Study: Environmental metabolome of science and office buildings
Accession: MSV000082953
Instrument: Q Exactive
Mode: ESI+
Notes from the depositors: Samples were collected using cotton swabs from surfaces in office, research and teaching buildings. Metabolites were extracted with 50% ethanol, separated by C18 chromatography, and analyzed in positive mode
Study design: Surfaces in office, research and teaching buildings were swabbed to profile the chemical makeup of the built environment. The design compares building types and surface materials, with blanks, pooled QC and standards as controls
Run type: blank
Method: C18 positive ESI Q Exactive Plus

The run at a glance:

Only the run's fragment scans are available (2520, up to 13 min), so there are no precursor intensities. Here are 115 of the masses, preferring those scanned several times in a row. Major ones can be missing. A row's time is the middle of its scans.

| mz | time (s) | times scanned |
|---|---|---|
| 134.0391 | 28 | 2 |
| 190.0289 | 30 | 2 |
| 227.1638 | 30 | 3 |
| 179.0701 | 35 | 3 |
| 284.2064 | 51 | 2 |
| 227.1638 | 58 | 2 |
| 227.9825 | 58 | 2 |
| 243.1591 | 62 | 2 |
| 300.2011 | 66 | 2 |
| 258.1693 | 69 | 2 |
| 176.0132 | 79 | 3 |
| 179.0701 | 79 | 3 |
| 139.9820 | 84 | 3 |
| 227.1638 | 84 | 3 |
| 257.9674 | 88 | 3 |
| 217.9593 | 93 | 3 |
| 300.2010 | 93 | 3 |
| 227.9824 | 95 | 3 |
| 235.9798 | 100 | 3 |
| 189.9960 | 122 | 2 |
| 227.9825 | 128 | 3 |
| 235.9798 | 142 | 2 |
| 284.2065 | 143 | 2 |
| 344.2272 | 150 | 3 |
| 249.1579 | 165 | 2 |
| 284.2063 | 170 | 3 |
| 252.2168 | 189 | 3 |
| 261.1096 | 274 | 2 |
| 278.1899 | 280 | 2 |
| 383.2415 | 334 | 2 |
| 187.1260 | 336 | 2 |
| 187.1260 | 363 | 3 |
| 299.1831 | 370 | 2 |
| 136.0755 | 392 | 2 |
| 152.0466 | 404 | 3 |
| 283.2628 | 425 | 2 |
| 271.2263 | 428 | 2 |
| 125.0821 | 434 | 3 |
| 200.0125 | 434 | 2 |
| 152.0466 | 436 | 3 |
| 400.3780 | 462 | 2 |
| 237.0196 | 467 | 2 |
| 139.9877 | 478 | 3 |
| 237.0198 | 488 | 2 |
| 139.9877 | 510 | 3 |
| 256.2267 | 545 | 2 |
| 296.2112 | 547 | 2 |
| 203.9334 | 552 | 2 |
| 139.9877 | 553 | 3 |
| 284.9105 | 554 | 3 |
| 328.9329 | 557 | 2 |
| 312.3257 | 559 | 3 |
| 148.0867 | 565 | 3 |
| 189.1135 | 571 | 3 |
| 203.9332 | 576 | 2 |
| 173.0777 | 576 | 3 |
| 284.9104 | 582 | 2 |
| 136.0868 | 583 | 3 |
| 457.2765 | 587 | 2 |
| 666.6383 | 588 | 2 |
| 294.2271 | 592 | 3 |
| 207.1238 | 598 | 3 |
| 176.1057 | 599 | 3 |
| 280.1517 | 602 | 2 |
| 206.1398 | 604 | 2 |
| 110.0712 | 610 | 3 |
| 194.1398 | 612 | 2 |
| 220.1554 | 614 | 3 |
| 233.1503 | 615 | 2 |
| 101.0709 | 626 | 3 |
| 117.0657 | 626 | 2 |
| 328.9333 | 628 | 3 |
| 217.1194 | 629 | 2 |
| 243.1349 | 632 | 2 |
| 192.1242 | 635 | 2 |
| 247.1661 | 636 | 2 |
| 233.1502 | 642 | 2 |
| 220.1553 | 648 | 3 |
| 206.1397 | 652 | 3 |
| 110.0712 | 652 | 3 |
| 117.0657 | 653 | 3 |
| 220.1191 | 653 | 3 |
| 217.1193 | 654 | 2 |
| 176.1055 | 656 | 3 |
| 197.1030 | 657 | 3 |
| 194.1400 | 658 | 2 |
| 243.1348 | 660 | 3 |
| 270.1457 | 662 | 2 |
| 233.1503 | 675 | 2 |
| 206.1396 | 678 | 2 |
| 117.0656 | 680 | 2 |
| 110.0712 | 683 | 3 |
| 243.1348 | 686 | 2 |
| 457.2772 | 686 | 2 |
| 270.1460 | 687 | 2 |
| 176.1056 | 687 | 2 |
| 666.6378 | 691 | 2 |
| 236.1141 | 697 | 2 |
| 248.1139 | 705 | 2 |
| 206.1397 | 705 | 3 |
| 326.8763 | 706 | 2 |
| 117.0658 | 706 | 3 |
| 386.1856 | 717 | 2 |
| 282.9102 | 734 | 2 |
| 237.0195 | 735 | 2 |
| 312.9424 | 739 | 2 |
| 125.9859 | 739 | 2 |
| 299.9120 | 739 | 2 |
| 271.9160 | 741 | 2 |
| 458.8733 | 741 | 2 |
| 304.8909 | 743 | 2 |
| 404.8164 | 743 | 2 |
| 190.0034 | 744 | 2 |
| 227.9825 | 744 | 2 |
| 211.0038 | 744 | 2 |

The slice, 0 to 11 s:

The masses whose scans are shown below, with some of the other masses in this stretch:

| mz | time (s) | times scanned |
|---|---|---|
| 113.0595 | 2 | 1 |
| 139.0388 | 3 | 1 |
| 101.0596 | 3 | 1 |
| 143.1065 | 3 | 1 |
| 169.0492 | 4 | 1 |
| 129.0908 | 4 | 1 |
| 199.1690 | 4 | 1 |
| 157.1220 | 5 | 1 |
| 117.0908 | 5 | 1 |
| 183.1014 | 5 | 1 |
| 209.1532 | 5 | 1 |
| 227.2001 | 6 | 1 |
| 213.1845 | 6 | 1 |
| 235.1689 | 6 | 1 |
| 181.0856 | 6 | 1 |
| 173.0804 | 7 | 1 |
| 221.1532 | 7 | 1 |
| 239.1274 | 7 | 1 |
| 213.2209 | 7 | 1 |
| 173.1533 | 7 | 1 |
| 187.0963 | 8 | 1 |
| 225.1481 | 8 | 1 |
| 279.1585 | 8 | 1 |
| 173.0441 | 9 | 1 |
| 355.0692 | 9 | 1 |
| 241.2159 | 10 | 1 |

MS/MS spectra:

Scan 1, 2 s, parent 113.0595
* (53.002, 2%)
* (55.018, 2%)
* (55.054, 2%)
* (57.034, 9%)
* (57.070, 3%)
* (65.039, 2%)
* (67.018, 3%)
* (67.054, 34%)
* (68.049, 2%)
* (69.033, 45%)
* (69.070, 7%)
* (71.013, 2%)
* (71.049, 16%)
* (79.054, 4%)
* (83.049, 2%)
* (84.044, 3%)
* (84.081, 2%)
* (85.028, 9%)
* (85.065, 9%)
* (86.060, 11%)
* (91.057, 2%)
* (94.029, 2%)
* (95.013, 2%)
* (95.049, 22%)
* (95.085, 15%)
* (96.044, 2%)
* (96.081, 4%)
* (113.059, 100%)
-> Composition C6H9O2+; not identified further.
Assigned peaks: 113.059 precursor; 95.049 C6H7O+ (loss of H2O); 85.065 C5H9O+ (loss of CO); 85.028 C4H5O2+ (loss of C2H4); 83.049 C5H7O+ (loss of CH2O); 71.049 C4H7O+ (loss of C2H2O); 71.013 C3H3O2+ (loss of C3H6); 69.070 C5H9+ (loss of CO2); 69.033 C4H5O+ (loss of C2H4O); 67.054 C5H7+ (loss of CH2O2); 67.018 C4H3O+ (loss of C2H6O); 65.039 C5H5+ (loss of CH4O2); 57.070 C4H9+ (loss of C2O2); 57.034 C3H5O+ (loss of C3H4O); 55.054 C4H7+ (loss of C2H2O2); 55.018 C3H3O+ (loss of C3H6O); 53.002 C3HO+ (loss of C3H8O)

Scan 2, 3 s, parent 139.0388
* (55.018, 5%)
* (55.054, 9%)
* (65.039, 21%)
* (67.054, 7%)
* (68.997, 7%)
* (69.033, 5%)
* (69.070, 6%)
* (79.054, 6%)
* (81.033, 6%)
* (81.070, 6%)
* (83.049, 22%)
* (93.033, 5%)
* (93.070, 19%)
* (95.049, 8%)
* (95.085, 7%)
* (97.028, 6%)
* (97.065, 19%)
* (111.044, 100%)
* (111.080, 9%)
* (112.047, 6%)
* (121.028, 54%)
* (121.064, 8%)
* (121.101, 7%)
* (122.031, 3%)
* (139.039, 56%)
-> Composition C7H7O3+; not identified further.
Assigned peaks: 139.039 precursor; 121.028 C7H5O2+ (loss of H2O); 111.044 C6H7O2+ (loss of CO); 97.028 C5H5O2+ (loss of C2H2O); 95.049 C6H7O+ (loss of CO2); 93.033 C6H5O+ (loss of CH2O2); 83.049 C5H7O+ (loss of C2O2); 81.033 C5H5O+ (loss of C2H2O2); 69.033 C4H5O+ (loss of C3H2O2); 68.997 C3HO2+ (loss of C4H6O); 67.054 C5H7+ (loss of C2O3); 65.039 C5H5+ (loss of C2H2O3); 55.054 C4H7+ (loss of C3O3); 55.018 C3H3O+ (loss of C4H4O2)

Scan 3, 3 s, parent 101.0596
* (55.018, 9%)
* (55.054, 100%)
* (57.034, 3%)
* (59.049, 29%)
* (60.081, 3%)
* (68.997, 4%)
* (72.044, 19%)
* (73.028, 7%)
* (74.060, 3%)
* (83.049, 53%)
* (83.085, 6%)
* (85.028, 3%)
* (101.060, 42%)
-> Likely formula C5H8O2 ([M+H]+, ion C5H9O2+).
Assigned peaks: 101.060 precursor; 83.049 C5H7O+ (loss of H2O); 73.028 C3H5O2+ (loss of C2H4); 59.049 C3H7O+ (loss of C2H2O); 55.054 C4H7+ (loss of CH2O2); 55.018 C3H3O+ (loss of C2H6O)
Chance of each structure for C5H8O2 [M+H]+: 0.24 5-valerolactone, O=C1CCCCO1; 0.09 pent-2-enoic acid, CCC=CC(=O)O; 0.05 4-ethyloxetan-2-one, CCC1CC(=O)O1; 0.62 not listed

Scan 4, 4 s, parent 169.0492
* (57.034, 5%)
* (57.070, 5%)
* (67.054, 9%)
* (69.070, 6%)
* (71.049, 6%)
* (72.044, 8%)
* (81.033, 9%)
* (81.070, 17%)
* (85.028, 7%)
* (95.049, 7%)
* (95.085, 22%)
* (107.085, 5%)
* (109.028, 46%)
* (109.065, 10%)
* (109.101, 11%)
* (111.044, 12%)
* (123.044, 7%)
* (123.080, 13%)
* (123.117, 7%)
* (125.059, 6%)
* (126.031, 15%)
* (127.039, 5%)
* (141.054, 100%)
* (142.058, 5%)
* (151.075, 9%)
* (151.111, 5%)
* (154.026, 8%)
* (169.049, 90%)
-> Likely formula C8H8O4 ([M+H]+, ion C8H9O4+).
Assigned peaks: 169.049 precursor; 141.054 C7H9O3+ (loss of CO); 127.039 C6H7O3+ (loss of C2H2O); 126.031 C6H6O3+•; 125.059 C7H9O2+ (loss of CO2); 123.044 C7H7O2+ (loss of CH2O2); 111.044 C6H7O2+ (loss of C2H2O2); 109.028 C6H5O2+ (loss of C2H4O2); 95.049 C6H7O+ (loss of C2H2O3); 85.028 C4H5O2+ (loss of C4H4O2); 81.070 C6H9+ (loss of C2O4); 81.033 C5H5O+ (loss of C3H4O3); 71.049 C4H7O+ (loss of C4H2O3); 69.070 C5H9+ (loss of C3O4); 67.054 C5H7+; 57.034 C3H5O+
Chance of each structure for C8H8O4 [M+H]+: 0.16 2,6-Dimethoxyquinone, COC1=CC(=O)C=C(OC)C1=O; 0.13 2,5-Dimethoxy-1,4-benzoquinone, COC1=CC(=O)C(OC)=CC1=O; 0.04 3,5-dimethoxycyclohexa-3,5-diene-1,2-dione, COC1=CC(=O)C(=O)C(OC)=C1; 0.03 4,5-dimethoxycyclohexa-3,5-diene-1,2-dione, COC1=CC(=O)C(=O)C=C1OC; 0.64 not listed

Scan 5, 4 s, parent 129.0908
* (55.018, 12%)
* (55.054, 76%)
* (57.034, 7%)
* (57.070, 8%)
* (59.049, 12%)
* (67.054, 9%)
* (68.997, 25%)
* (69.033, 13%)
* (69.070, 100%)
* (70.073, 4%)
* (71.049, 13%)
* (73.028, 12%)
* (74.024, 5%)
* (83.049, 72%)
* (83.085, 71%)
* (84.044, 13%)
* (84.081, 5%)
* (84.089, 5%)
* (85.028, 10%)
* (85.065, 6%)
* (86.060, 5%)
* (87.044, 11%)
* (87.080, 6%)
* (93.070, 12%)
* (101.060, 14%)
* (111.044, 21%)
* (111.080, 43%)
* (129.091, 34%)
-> Likely formula C7H12O2 ([M+H]+, ion C7H13O2+).
Assigned peaks: 129.091 precursor; 111.080 C7H11O+ (loss of H2O); 101.060 C5H9O2+ (loss of C2H4); 93.070 C7H9+ (loss of 2 H2O); 87.080 C5H11O+ (loss of C2H2O); 87.044 C4H7O2+ (loss of C3H6); 85.065 C5H9O+ (loss of C2H4O); 85.028 C4H5O2+ (loss of C3H8); 83.085 C6H11+ (loss of CH2O2); 83.049 C5H7O+ (loss of C2H6O); 73.028 C3H5O2+ (loss of C4H8); 71.049 C4H7O+ (loss of C3H6O); 69.070 C5H9+ (loss of C2H4O2); 69.033 C4H5O+ (loss of C3H8O); 67.054 C5H7+ (loss of C2H6O2); 59.049 C3H7O+ (loss of C4H6O); 57.070 C4H9+ (loss of C3H4O2); 57.034 C3H5O+ (loss of C4H8O); 55.054 C4H7+ (loss of C3H6O2); 55.018 C3H3O+ (loss of C4H10O)

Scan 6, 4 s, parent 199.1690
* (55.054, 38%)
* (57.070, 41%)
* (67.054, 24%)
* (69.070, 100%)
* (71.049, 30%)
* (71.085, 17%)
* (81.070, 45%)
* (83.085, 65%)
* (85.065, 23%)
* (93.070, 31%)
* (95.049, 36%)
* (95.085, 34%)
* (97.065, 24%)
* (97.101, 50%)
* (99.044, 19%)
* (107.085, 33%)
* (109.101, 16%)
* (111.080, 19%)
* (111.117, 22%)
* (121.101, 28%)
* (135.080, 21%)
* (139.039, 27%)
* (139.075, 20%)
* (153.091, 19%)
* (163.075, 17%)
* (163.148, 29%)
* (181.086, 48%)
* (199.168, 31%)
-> Composition C12H23O2+; not identified further.
Assigned peaks: 199.168 precursor; 163.148 C12H19+ (loss of 2 H2O); 121.101 C9H13+; 111.117 C8H15+ (loss of C4H8O2); 111.080 C7H11O+ (loss of C5H12O); 109.101 C8H13+ (loss of C4H10O2); 107.085 C8H11+; 99.044 C5H7O2+; 97.101 C7H13+; 97.065 C6H9O+; 95.085 C7H11+; 95.049 C6H7O+; 93.070 C7H9+; 85.065 C5H9O+; 83.085 C6H11+; 81.070 C6H9+; 71.085 C5H11+; 71.049 C4H7O+; 69.070 C5H9+; 67.054 C5H7+; 57.070 C4H9+; 55.054 C4H7+

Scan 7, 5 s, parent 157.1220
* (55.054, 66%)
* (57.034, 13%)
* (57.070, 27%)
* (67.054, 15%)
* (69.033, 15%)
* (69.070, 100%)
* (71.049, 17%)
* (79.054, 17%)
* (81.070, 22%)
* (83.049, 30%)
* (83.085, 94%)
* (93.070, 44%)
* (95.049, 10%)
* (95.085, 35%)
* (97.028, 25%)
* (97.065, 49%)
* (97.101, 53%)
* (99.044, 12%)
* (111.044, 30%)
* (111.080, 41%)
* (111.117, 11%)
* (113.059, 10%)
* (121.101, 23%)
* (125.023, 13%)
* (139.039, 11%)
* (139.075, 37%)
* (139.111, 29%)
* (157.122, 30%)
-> Likely formula C9H16O2 ([M+H]+, ion C9H17O2+). Likely class: Lactones.
Assigned peaks: 157.122 precursor; 139.111 C9H15O+ (loss of H2O); 121.101 C9H13+ (loss of 2 H2O); 113.059 C6H9O2+ (loss of C3H8); 111.117 C8H15+ (loss of CH2O2); 111.080 C7H11O+ (loss of C2H6O); 99.044 C5H7O2+ (loss of C4H10); 97.101 C7H13+ (loss of C2H4O2); 97.065 C6H9O+ (loss of C3H8O); 95.085 C7H11+ (loss of C2H6O2); 95.049 C6H7O+; 93.070 C7H9+; 83.085 C6H11+ (loss of C3H6O2); 83.049 C5H7O+ (loss of C4H10O); 81.070 C6H9+ (loss of C3H8O2); 79.054 C6H7+; 71.049 C4H7O+ (loss of C5H10O); 69.070 C5H9+ (loss of C4H8O2); 69.033 C4H5O+ (loss of C5H12O); 67.054 C5H7+ (loss of C4H10O2); 57.070 C4H9+; 57.034 C3H5O+; 55.054 C4H7+
Chance of each structure for C9H16O2 [M+H]+: 0.07 Hept-trans-2-en-1-yl acetate, CCCCC=CCOC(C)=O; 0.06 hex-2-en-1-yl propanoate, CCCC=CCOC(=O)CC; 0.04 Delta-nonalactone, CCCCC1CCCC(=O)O1; 0.03 Allyl hexanoate, C=CCOC(=O)CCCCC; 0.80 not listed

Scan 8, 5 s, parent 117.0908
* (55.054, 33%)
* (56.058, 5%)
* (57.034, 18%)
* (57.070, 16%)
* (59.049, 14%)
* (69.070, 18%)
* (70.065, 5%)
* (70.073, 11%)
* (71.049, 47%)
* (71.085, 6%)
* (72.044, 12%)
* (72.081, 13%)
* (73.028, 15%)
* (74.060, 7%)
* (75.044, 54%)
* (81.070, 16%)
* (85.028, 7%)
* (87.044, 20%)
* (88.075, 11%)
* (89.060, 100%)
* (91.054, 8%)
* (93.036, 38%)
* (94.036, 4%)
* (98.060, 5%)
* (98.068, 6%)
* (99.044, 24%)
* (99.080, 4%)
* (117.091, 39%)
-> Likely formula C6H12O2 ([M+H]+, ion C6H13O2+).
Assigned peaks: 117.091 precursor; 99.080 C6H11O+ (loss of H2O); 89.060 C4H9O2+ (loss of C2H4); 87.044 C4H7O2+ (loss of C2H6); 81.070 C6H9+ (loss of 2 H2O); 75.044 C3H7O2+ (loss of C3H6); 73.028 C3H5O2+ (loss of C3H8); 71.085 C5H11+ (loss of CH2O2); 71.049 C4H7O+ (loss of C2H6O); 69.070 C5H9+ (loss of CH4O2); 59.049 C3H7O+ (loss of C3H6O); 57.070 C4H9+ (loss of C2H4O2); 57.034 C3H5O+ (loss of C3H8O); 55.054 C4H7+ (loss of C2H6O2)
Chance of each structure for C6H12O2 [M+H]+: 0.36 hexanoate, CCCCCC(=O)O; 0.11 2-Methylvaleric Acid, CCCC(C)C(=O)O; 0.05 4-Methylvaleric acid, CC(C)CCC(=O)O; 0.04 2-ethylbutyric acid, CCC(CC)C(=O)O; 0.44 not listed

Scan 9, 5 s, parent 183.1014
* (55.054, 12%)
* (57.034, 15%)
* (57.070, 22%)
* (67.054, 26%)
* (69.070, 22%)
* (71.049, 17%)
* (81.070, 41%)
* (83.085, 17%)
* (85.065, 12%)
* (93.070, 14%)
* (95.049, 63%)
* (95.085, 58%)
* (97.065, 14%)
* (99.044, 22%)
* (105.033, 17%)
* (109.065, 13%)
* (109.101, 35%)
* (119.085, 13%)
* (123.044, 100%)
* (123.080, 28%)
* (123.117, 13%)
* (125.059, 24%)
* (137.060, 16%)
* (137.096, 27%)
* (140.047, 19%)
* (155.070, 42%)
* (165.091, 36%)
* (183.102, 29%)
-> Composition C10H15O3+; not identified further.
Assigned peaks: 183.102 precursor; 165.091 C10H13O2+ (loss of H2O); 155.070 C8H11O3+ (loss of C2H4); 140.047 C7H8O3+•; 137.096 C9H13O+ (loss of CH2O2); 137.060 C8H9O2+ (loss of C2H6O); 125.059 C7H9O2+ (loss of C3H6O); 123.080 C8H11O+ (loss of C2H4O2); 123.044 C7H7O2+ (loss of C3H8O); 119.085 C9H11+ (loss of CH2O2 + H2O); 109.101 C8H13+ (loss of C2H2O3); 109.065 C7H9O+ (loss of C3H6O2); 105.033 C7H5O+; 99.044 C5H7O2+ (loss of C5H8O); 97.065 C6H9O+ (loss of C4H6O2); 95.085 C7H11+ (loss of C3H4O3); 95.049 C6H7O+ (loss of C4H8O2); 93.070 C7H9+ (loss of C3H6O3); 85.065 C5H9O+ (loss of C5H6O2); 83.085 C6H11+; 81.070 C6H9+; 71.049 C4H7O+; 69.070 C5H9+; 67.054 C5H7+; 57.070 C4H9+; 57.034 C3H5O+; 55.054 C4H7+

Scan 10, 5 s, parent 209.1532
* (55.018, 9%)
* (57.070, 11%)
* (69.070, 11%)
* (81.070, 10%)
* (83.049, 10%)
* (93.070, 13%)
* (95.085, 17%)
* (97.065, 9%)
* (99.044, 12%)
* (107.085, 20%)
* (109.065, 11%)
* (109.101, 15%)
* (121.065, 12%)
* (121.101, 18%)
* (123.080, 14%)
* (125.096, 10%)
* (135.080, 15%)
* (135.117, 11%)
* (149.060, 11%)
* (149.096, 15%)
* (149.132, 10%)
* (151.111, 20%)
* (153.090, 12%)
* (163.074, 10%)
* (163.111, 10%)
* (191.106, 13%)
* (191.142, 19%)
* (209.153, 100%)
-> Composition C13H21O2+; not identified further.
Assigned peaks: 209.153 precursor; 191.142 C13H19O+ (loss of H2O); 163.111 C11H15O+ (loss of C2H6O); 153.090 C9H13O2+ (loss of C4H8); 151.111 C10H15O+ (loss of C3H6O); 149.132 C11H17+ (loss of C2H4O2); 149.096 C10H13O+ (loss of C3H8O); 135.117 C10H15+ (loss of C3H6O2); 135.080 C9H11O+ (loss of C4H10O); 125.096 C8H13O+ (loss of C5H8O); 123.080 C8H11O+ (loss of C5H10O); 121.101 C9H13+ (loss of C4H8O2); 121.065 C8H9O+ (loss of C5H12O); 109.101 C8H13+; 109.065 C7H9O+; 107.085 C8H11+; 99.044 C5H7O2+; 97.065 C6H9O+; 95.085 C7H11+; 93.070 C7H9+; 83.049 C5H7O+; 81.070 C6H9+; 69.070 C5H9+; 57.070 C4H9+; 55.018 C3H3O+

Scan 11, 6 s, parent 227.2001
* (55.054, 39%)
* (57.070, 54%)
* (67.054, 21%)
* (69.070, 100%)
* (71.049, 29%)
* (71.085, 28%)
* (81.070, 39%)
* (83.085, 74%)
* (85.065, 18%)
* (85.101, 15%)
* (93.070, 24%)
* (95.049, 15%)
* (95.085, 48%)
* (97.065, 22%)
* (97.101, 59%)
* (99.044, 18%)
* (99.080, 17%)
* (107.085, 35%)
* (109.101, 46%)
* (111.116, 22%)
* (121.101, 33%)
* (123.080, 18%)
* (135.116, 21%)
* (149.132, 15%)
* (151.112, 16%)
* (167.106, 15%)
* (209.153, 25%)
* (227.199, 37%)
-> Composition C14H27O2+; not identified further.
Assigned peaks: 227.199 precursor; 149.132 C11H17+; 123.080 C8H11O+; 121.101 C9H13+; 111.116 C8H15+; 109.101 C8H13+; 107.085 C8H11+; 99.080 C6H11O+; 99.044 C5H7O2+; 97.101 C7H13+; 97.065 C6H9O+; 95.085 C7H11+; 95.049 C6H7O+; 93.070 C7H9+; 85.101 C6H13+; 85.065 C5H9O+; 83.085 C6H11+; 81.070 C6H9+; 71.085 C5H11+; 71.049 C4H7O+; 69.070 C5H9+; 67.054 C5H7+; 57.070 C4H9+; 55.054 C4H7+

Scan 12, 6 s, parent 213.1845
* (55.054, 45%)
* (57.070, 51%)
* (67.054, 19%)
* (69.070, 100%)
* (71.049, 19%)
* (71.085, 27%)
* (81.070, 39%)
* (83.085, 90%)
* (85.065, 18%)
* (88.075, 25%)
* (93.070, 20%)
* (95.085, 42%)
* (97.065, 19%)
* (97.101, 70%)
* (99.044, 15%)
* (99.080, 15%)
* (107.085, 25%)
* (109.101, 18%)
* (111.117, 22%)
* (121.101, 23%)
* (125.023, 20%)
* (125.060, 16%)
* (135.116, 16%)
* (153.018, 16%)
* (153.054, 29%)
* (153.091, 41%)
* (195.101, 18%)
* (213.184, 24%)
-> Likely formula C13H24O2 ([M+H]+, ion C13H25O2+).
Assigned peaks: 213.184 precursor; 135.116 C10H15+; 111.117 C8H15+; 109.101 C8H13+; 107.085 C8H11+; 99.080 C6H11O+; 99.044 C5H7O2+; 97.101 C7H13+; 97.065 C6H9O+; 95.085 C7H11+; 93.070 C7H9+; 85.065 C5H9O+; 83.085 C6H11+; 81.070 C6H9+; 71.085 C5H11+; 71.049 C4H7O+; 69.070 C5H9+; 67.054 C5H7+; 57.070 C4H9+; 55.054 C4H7+

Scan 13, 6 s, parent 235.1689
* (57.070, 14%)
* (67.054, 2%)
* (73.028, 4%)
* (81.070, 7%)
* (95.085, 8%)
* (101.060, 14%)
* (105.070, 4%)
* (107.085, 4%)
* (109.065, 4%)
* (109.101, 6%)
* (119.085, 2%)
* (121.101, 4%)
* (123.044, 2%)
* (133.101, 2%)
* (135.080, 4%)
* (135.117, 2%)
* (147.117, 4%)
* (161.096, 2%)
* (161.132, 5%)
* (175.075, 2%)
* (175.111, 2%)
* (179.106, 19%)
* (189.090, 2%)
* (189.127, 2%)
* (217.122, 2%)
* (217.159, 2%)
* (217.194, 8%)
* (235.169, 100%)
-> Likely formula C15H22O2 ([M+H]+, ion C15H23O2+).
Assigned peaks: 235.169 precursor; 217.159 C15H21O+ (loss of H2O); 189.127 C13H17O+ (loss of C2H6O); 179.106 C11H15O2+ (loss of C4H8); 175.111 C12H15O+ (loss of C3H8O); 161.132 C12H17+ (loss of C3H6O2); 161.096 C11H13O+ (loss of C4H10O); 147.117 C11H15+ (loss of C4H8O2); 135.117 C10H15+; 135.080 C9H11O+; 133.101 C10H13+; 123.044 C7H7O2+; 121.101 C9H13+; 119.085 C9H11+; 109.101 C8H13+; 109.065 C7H9O+; 107.085 C8H11+; 105.070 C8H9+; 101.060 C5H9O2+; 95.085 C7H11+; 81.070 C6H9+; 73.028 C3H5O2+; 67.054 C5H7+; 57.070 C4H9+
Chance of each structure for C15H22O2 [M+H]+: 0.16 3,5-Ditert-butyl-4-hydroxybenzaldehyde, CC(C)(C)c1cc(C=O)cc(C(C)(C)C)c1O; 0.05 3,5-Di-tert-butylsalicylaldehyde, CC(C)(C)c1cc(C=O)c(O)c(C(C)(C)C)c1; 0.79 not listed

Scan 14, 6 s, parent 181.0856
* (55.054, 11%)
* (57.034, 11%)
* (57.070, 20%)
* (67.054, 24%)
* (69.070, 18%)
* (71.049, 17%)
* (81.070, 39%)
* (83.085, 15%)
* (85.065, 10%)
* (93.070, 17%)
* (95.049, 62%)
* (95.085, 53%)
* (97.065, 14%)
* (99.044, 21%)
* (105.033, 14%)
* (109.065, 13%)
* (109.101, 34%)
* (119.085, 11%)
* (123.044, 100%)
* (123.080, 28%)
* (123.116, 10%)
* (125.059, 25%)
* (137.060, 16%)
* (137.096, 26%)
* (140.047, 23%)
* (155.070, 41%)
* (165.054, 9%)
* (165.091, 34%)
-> Composition C10H13O3+; not identified further.
Assigned peaks: 165.054 C9H9O3+ (loss of CH4); 155.070 C8H11O3+ (loss of C2H2); 140.047 C7H8O3+•; 137.096 C9H13O+ (loss of CO2); 137.060 C8H9O2+ (loss of C2H4O); 125.059 C7H9O2+ (loss of C3H4O); 123.080 C8H11O+ (loss of C2H2O2); 123.044 C7H7O2+ (loss of C3H6O); 119.085 C9H11+ (loss of CH2O3); 109.101 C8H13+ (loss of C2O3); 109.065 C7H9O+ (loss of C3H4O2); 105.033 C7H5O+ (loss of C3H8O2); 99.044 C5H7O2+ (loss of C5H6O); 97.065 C6H9O+ (loss of C4H4O2); 95.085 C7H11+ (loss of C3H2O3); 95.049 C6H7O+ (loss of C4H6O2); 93.070 C7H9+ (loss of C3H4O3); 85.065 C5H9O+ (loss of C5H4O2); 83.085 C6H11+ (loss of C4H2O3); 81.070 C6H9+; 71.049 C4H7O+; 69.070 C5H9+; 67.054 C5H7+; 57.070 C4H9+; 57.034 C3H5O+; 55.054 C4H7+

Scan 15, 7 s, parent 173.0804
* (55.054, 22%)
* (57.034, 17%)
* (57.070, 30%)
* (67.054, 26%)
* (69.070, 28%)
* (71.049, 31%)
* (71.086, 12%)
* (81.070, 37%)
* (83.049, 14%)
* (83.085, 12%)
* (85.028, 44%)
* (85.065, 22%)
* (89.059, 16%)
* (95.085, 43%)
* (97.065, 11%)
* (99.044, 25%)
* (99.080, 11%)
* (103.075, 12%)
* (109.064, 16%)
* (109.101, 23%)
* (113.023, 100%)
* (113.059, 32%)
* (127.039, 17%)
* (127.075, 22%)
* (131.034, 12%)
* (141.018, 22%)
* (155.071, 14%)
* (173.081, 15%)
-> Composition C8H13O4+; not identified further.
Assigned peaks: 173.081 precursor; 155.071 C8H11O3+ (loss of H2O); 131.034 C5H7O4+ (loss of C3H6); 127.075 C7H11O2+ (loss of CH2O2); 127.039 C6H7O3+ (loss of C2H6O); 113.059 C6H9O2+ (loss of C2H4O2); 113.023 C5H5O3+ (loss of C3H8O); 109.064 C7H9O+ (loss of CH2O2 + H2O); 103.075 C5H11O2+ (loss of C3H2O2); 99.080 C6H11O+ (loss of C2H2O3); 99.044 C5H7O2+ (loss of C3H6O2); 97.065 C6H9O+ (loss of C2H4O3); 95.085 C7H11+ (loss of CH2O4); 89.059 C4H9O2+ (loss of C4H4O2); 85.065 C5H9O+ (loss of C3H4O3); 85.028 C4H5O2+ (loss of C4H8O2); 83.085 C6H11+ (loss of C2H2O4); 83.049 C5H7O+ (loss of C3H6O3); 81.070 C6H9+ (loss of C2H4O4); 71.086 C5H11+; 71.049 C4H7O+; 69.070 C5H9+; 67.054 C5H7+; 57.070 C4H9+; 57.034 C3H5O+; 55.054 C4H7+

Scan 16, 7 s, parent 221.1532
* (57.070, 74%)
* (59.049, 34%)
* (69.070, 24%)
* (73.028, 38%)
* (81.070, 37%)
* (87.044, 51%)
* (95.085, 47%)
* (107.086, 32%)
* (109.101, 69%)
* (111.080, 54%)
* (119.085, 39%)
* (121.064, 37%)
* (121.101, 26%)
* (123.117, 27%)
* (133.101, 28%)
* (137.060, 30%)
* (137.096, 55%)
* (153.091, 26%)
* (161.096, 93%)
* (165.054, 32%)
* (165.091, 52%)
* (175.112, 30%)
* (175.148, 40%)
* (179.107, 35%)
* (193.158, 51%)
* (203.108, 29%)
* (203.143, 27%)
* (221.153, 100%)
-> Composition C14H21O2+; not identified further.
Assigned peaks: 221.153 precursor; 203.143 C14H19O+ (loss of H2O); 193.158 C13H21O+ (loss of CO); 179.107 C11H15O2+ (loss of C3H6); 175.148 C13H19+ (loss of CH2O2); 175.112 C12H15O+ (loss of C2H6O); 165.091 C10H13O2+ (loss of C4H8); 161.096 C11H13O+ (loss of C3H8O); 153.091 C9H13O2+ (loss of C5H8); 137.096 C9H13O+ (loss of C5H8O); 137.060 C8H9O2+ (loss of C6H12); 133.101 C10H13+ (loss of C4H8O2); 123.117 C9H15+ (loss of C5H6O2); 121.101 C9H13+; 121.064 C8H9O+; 119.085 C9H11+; 111.080 C7H11O+; 109.101 C8H13+; 107.086 C8H11+; 95.085 C7H11+; 87.044 C4H7O2+; 81.070 C6H9+; 73.028 C3H5O2+; 69.070 C5H9+; 59.049 C3H7O+; 57.070 C4H9+

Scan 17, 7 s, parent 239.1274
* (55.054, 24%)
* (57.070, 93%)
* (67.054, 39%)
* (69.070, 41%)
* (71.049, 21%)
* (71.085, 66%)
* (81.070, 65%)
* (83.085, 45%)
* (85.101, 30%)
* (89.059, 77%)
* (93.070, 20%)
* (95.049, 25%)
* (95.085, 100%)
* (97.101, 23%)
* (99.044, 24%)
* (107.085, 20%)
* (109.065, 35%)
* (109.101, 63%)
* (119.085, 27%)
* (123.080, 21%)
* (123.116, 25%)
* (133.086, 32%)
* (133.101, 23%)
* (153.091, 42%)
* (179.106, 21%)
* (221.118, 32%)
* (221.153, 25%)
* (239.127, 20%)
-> Likely formula C13H18O4 ([M+H]+, ion C13H19O4+).
Assigned peaks: 239.127 precursor; 221.118 C13H17O3+ (loss of H2O); 179.106 C11H15O2+ (loss of C2H4O2); 153.091 C9H13O2+ (loss of C4H6O2); 133.101 C10H13+; 133.086 C6H13O3+; 123.116 C9H15+; 123.080 C8H11O+; 119.085 C9H11+; 109.101 C8H13+; 109.065 C7H9O+; 107.085 C8H11+; 99.044 C5H7O2+; 97.101 C7H13+; 95.085 C7H11+; 95.049 C6H7O+; 93.070 C7H9+; 89.059 C4H9O2+; 85.101 C6H13+; 83.085 C6H11+; 81.070 C6H9+; 71.085 C5H11+; 71.049 C4H7O+; 69.070 C5H9+; 67.054 C5H7+; 57.070 C4H9+; 55.054 C4H7+

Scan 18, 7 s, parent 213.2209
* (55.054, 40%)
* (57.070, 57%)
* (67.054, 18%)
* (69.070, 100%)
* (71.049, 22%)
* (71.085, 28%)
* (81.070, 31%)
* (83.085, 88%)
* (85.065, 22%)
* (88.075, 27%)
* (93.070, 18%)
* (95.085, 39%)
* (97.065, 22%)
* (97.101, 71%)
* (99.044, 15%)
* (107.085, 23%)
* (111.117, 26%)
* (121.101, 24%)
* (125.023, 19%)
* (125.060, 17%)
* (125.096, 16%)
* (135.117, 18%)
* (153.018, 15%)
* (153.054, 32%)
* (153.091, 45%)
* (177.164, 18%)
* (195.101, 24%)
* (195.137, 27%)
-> Likely formula C14H28O ([M+H]+, ion C14H29O+).
Assigned peaks: 111.117 C8H15+; 97.101 C7H13+; 95.085 C7H11+; 85.065 C5H9O+; 83.085 C6H11+; 81.070 C6H9+; 71.085 C5H11+; 71.049 C4H7O+; 69.070 C5H9+; 67.054 C5H7+; 57.070 C4H9+; 55.054 C4H7+

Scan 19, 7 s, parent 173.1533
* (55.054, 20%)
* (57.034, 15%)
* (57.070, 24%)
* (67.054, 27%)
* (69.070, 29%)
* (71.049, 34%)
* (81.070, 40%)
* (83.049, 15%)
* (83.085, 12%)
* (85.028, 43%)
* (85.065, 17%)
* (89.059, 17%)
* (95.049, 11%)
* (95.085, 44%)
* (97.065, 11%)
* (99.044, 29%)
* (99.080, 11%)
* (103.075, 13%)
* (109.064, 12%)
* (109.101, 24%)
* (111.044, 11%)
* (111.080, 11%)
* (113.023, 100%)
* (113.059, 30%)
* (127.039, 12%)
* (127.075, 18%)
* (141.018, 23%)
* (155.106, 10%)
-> Composition C10H21O2+; not identified further.
Assigned peaks: 111.080 C7H11O+; 109.101 C8H13+; 103.075 C5H11O2+ (loss of C5H10); 99.080 C6H11O+ (loss of C4H10O); 95.085 C7H11+; 85.065 C5H9O+ (loss of C5H12O); 83.085 C6H11+ (loss of C4H10O2); 83.049 C5H7O+; 81.070 C6H9+; 71.049 C4H7O+; 69.070 C5H9+; 67.054 C5H7+; 57.070 C4H9+; 57.034 C3H5O+; 55.054 C4H7+

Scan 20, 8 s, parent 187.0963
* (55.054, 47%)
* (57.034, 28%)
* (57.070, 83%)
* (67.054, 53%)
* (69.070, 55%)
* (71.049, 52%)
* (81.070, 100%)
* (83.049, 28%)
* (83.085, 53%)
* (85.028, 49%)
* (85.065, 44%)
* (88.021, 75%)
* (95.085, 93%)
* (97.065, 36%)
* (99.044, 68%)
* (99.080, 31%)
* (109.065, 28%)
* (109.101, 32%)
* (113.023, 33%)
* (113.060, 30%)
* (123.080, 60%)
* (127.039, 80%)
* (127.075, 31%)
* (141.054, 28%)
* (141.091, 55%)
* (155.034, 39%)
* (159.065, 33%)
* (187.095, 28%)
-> Composition C9H15O4+; not identified further.
Assigned peaks: 187.095 precursor; 159.065 C7H11O4+ (loss of C2H4); 141.091 C8H13O2+ (loss of CH2O2); 141.054 C7H9O3+ (loss of C2H6O); 127.075 C7H11O2+ (loss of C2H4O2); 127.039 C6H7O3+ (loss of C3H8O); 123.080 C8H11O+ (loss of CH2O2 + H2O); 113.060 C6H9O2+ (loss of C3H6O2); 113.023 C5H5O3+ (loss of C4H10O); 109.101 C8H13+ (loss of CH2O4); 109.065 C7H9O+ (loss of C2H6O3); 99.080 C6H11O+ (loss of C3H4O3); 99.044 C5H7O2+ (loss of C4H8O2); 97.065 C6H9O+ (loss of C3H6O3); 95.085 C7H11+ (loss of C2H4O4); 85.065 C5H9O+; 85.028 C4H5O2+; 83.085 C6H11+; 83.049 C5H7O+; 81.070 C6H9+; 71.049 C4H7O+; 69.070 C5H9+; 67.054 C5H7+; 57.070 C4H9+; 57.034 C3H5O+; 55.054 C4H7+

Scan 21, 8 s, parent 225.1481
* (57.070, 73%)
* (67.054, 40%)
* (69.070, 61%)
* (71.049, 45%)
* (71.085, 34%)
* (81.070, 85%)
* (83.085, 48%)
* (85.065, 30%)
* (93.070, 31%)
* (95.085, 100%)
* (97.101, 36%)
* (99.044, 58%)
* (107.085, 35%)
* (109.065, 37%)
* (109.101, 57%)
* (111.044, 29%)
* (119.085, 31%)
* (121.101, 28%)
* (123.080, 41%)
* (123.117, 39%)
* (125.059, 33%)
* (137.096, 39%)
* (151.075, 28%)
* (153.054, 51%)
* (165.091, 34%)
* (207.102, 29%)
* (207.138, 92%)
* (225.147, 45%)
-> Likely formula C13H20O3 ([M+H]+, ion C13H21O3+).
Assigned peaks: 225.147 precursor; 207.138 C13H19O2+ (loss of H2O); 165.091 C10H13O2+ (loss of C3H8O); 153.054 C8H9O3+ (loss of C5H12); 151.075 C9H11O2+ (loss of C4H10O); 137.096 C9H13O+ (loss of C4H8O2); 125.059 C7H9O2+; 123.117 C9H15+; 123.080 C8H11O+; 121.101 C9H13+; 119.085 C9H11+; 111.044 C6H7O2+; 109.101 C8H13+; 109.065 C7H9O+; 107.085 C8H11+; 99.044 C5H7O2+; 97.101 C7H13+; 95.085 C7H11+; 93.070 C7H9+; 85.065 C5H9O+; 83.085 C6H11+; 81.070 C6H9+; 71.085 C5H11+; 71.049 C4H7O+; 69.070 C5H9+; 67.054 C5H7+; 57.070 C4H9+

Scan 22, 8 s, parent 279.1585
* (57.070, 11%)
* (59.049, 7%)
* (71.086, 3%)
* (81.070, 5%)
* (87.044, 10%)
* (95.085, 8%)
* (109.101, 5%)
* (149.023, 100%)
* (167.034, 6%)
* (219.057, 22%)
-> [M+H]+ of C16H22O4; probably Dibutyl phthalate, CCCCOC(=O)c1ccccc1C(=O)OCCCC or a near isomer.
Assigned peaks: 167.034 C8H7O4+; 149.023 C8H5O3+; 109.101 C8H13+; 95.085 C7H11+; 87.044 C4H7O2+; 81.070 C6H9+; 59.049 C3H7O+; 57.070 C4H9+

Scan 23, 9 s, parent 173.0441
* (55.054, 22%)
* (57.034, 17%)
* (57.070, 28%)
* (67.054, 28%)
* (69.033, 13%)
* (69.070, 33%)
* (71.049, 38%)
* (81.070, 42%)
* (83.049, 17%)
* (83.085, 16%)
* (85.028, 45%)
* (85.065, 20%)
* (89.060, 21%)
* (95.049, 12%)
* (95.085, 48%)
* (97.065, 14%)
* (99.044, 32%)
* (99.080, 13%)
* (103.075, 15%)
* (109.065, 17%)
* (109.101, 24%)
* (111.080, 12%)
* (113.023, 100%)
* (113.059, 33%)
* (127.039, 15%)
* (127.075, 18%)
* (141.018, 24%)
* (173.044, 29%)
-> Tentative composition C7H9O5+.
Assigned peaks: 173.044 precursor; 141.018 C6H5O4+ (loss of CH4O); 127.039 C6H7O3+ (loss of CH2O2); 113.023 C5H5O3+ (loss of C2H4O2); 99.044 C5H7O2+ (loss of C2H2O3); 95.049 C6H7O+ (loss of CH2O4); 89.060 C4H9O2+ (loss of C3O3); 85.065 C5H9O+ (loss of C2O4); 85.028 C4H5O2+ (loss of C3H4O3); 83.049 C5H7O+ (loss of C2H2O4); 71.049 C4H7O+; 69.033 C4H5O+; 67.054 C5H7+; 57.070 C4H9+; 57.034 C3H5O+; 55.054 C4H7+

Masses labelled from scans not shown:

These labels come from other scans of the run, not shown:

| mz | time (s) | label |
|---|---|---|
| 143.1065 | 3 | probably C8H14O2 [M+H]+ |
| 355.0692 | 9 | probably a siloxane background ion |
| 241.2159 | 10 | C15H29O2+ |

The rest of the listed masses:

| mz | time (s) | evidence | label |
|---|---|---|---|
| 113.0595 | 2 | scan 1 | C6H9O2+ |
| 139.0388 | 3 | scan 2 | C7H7O3+ |
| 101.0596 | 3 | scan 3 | probably C5H8O2 [M+H]+ |
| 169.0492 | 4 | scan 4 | probably C8H8O4 [M+H]+ |
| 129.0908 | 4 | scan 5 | probably C7H12O2 [M+H]+ |
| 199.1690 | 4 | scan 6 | C12H23O2+ |
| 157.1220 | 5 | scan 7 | probably C9H16O2 [M+H]+ |
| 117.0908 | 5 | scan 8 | probably C6H12O2 [M+H]+ |
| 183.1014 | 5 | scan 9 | C10H15O3+ |
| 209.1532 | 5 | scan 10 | C13H21O2+ |
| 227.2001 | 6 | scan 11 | C14H27O2+ |
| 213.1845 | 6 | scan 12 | probably C13H24O2 [M+H]+ |
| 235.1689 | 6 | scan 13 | probably C15H22O2 [M+H]+ |
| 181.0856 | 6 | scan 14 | C10H13O3+ |
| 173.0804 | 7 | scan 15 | C8H13O4+ |
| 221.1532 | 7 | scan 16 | C14H21O2+ |
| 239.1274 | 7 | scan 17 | probably C13H18O4 [M+H]+ |
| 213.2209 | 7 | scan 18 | probably C14H28O [M+H]+ |
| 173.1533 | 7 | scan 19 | C10H21O2+ |
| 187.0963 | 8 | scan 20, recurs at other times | C9H15O4+ (perhaps background, or a peak's tail) |
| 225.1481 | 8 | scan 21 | probably C13H20O3 [M+H]+ |
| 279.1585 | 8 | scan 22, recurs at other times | likely Dibutyl phthalate or an isomer, C16H22O4 [M+H]+, usually a lab contaminant (perhaps background, or a peak's tail) |
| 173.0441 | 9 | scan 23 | tentatively C7H9O5+ |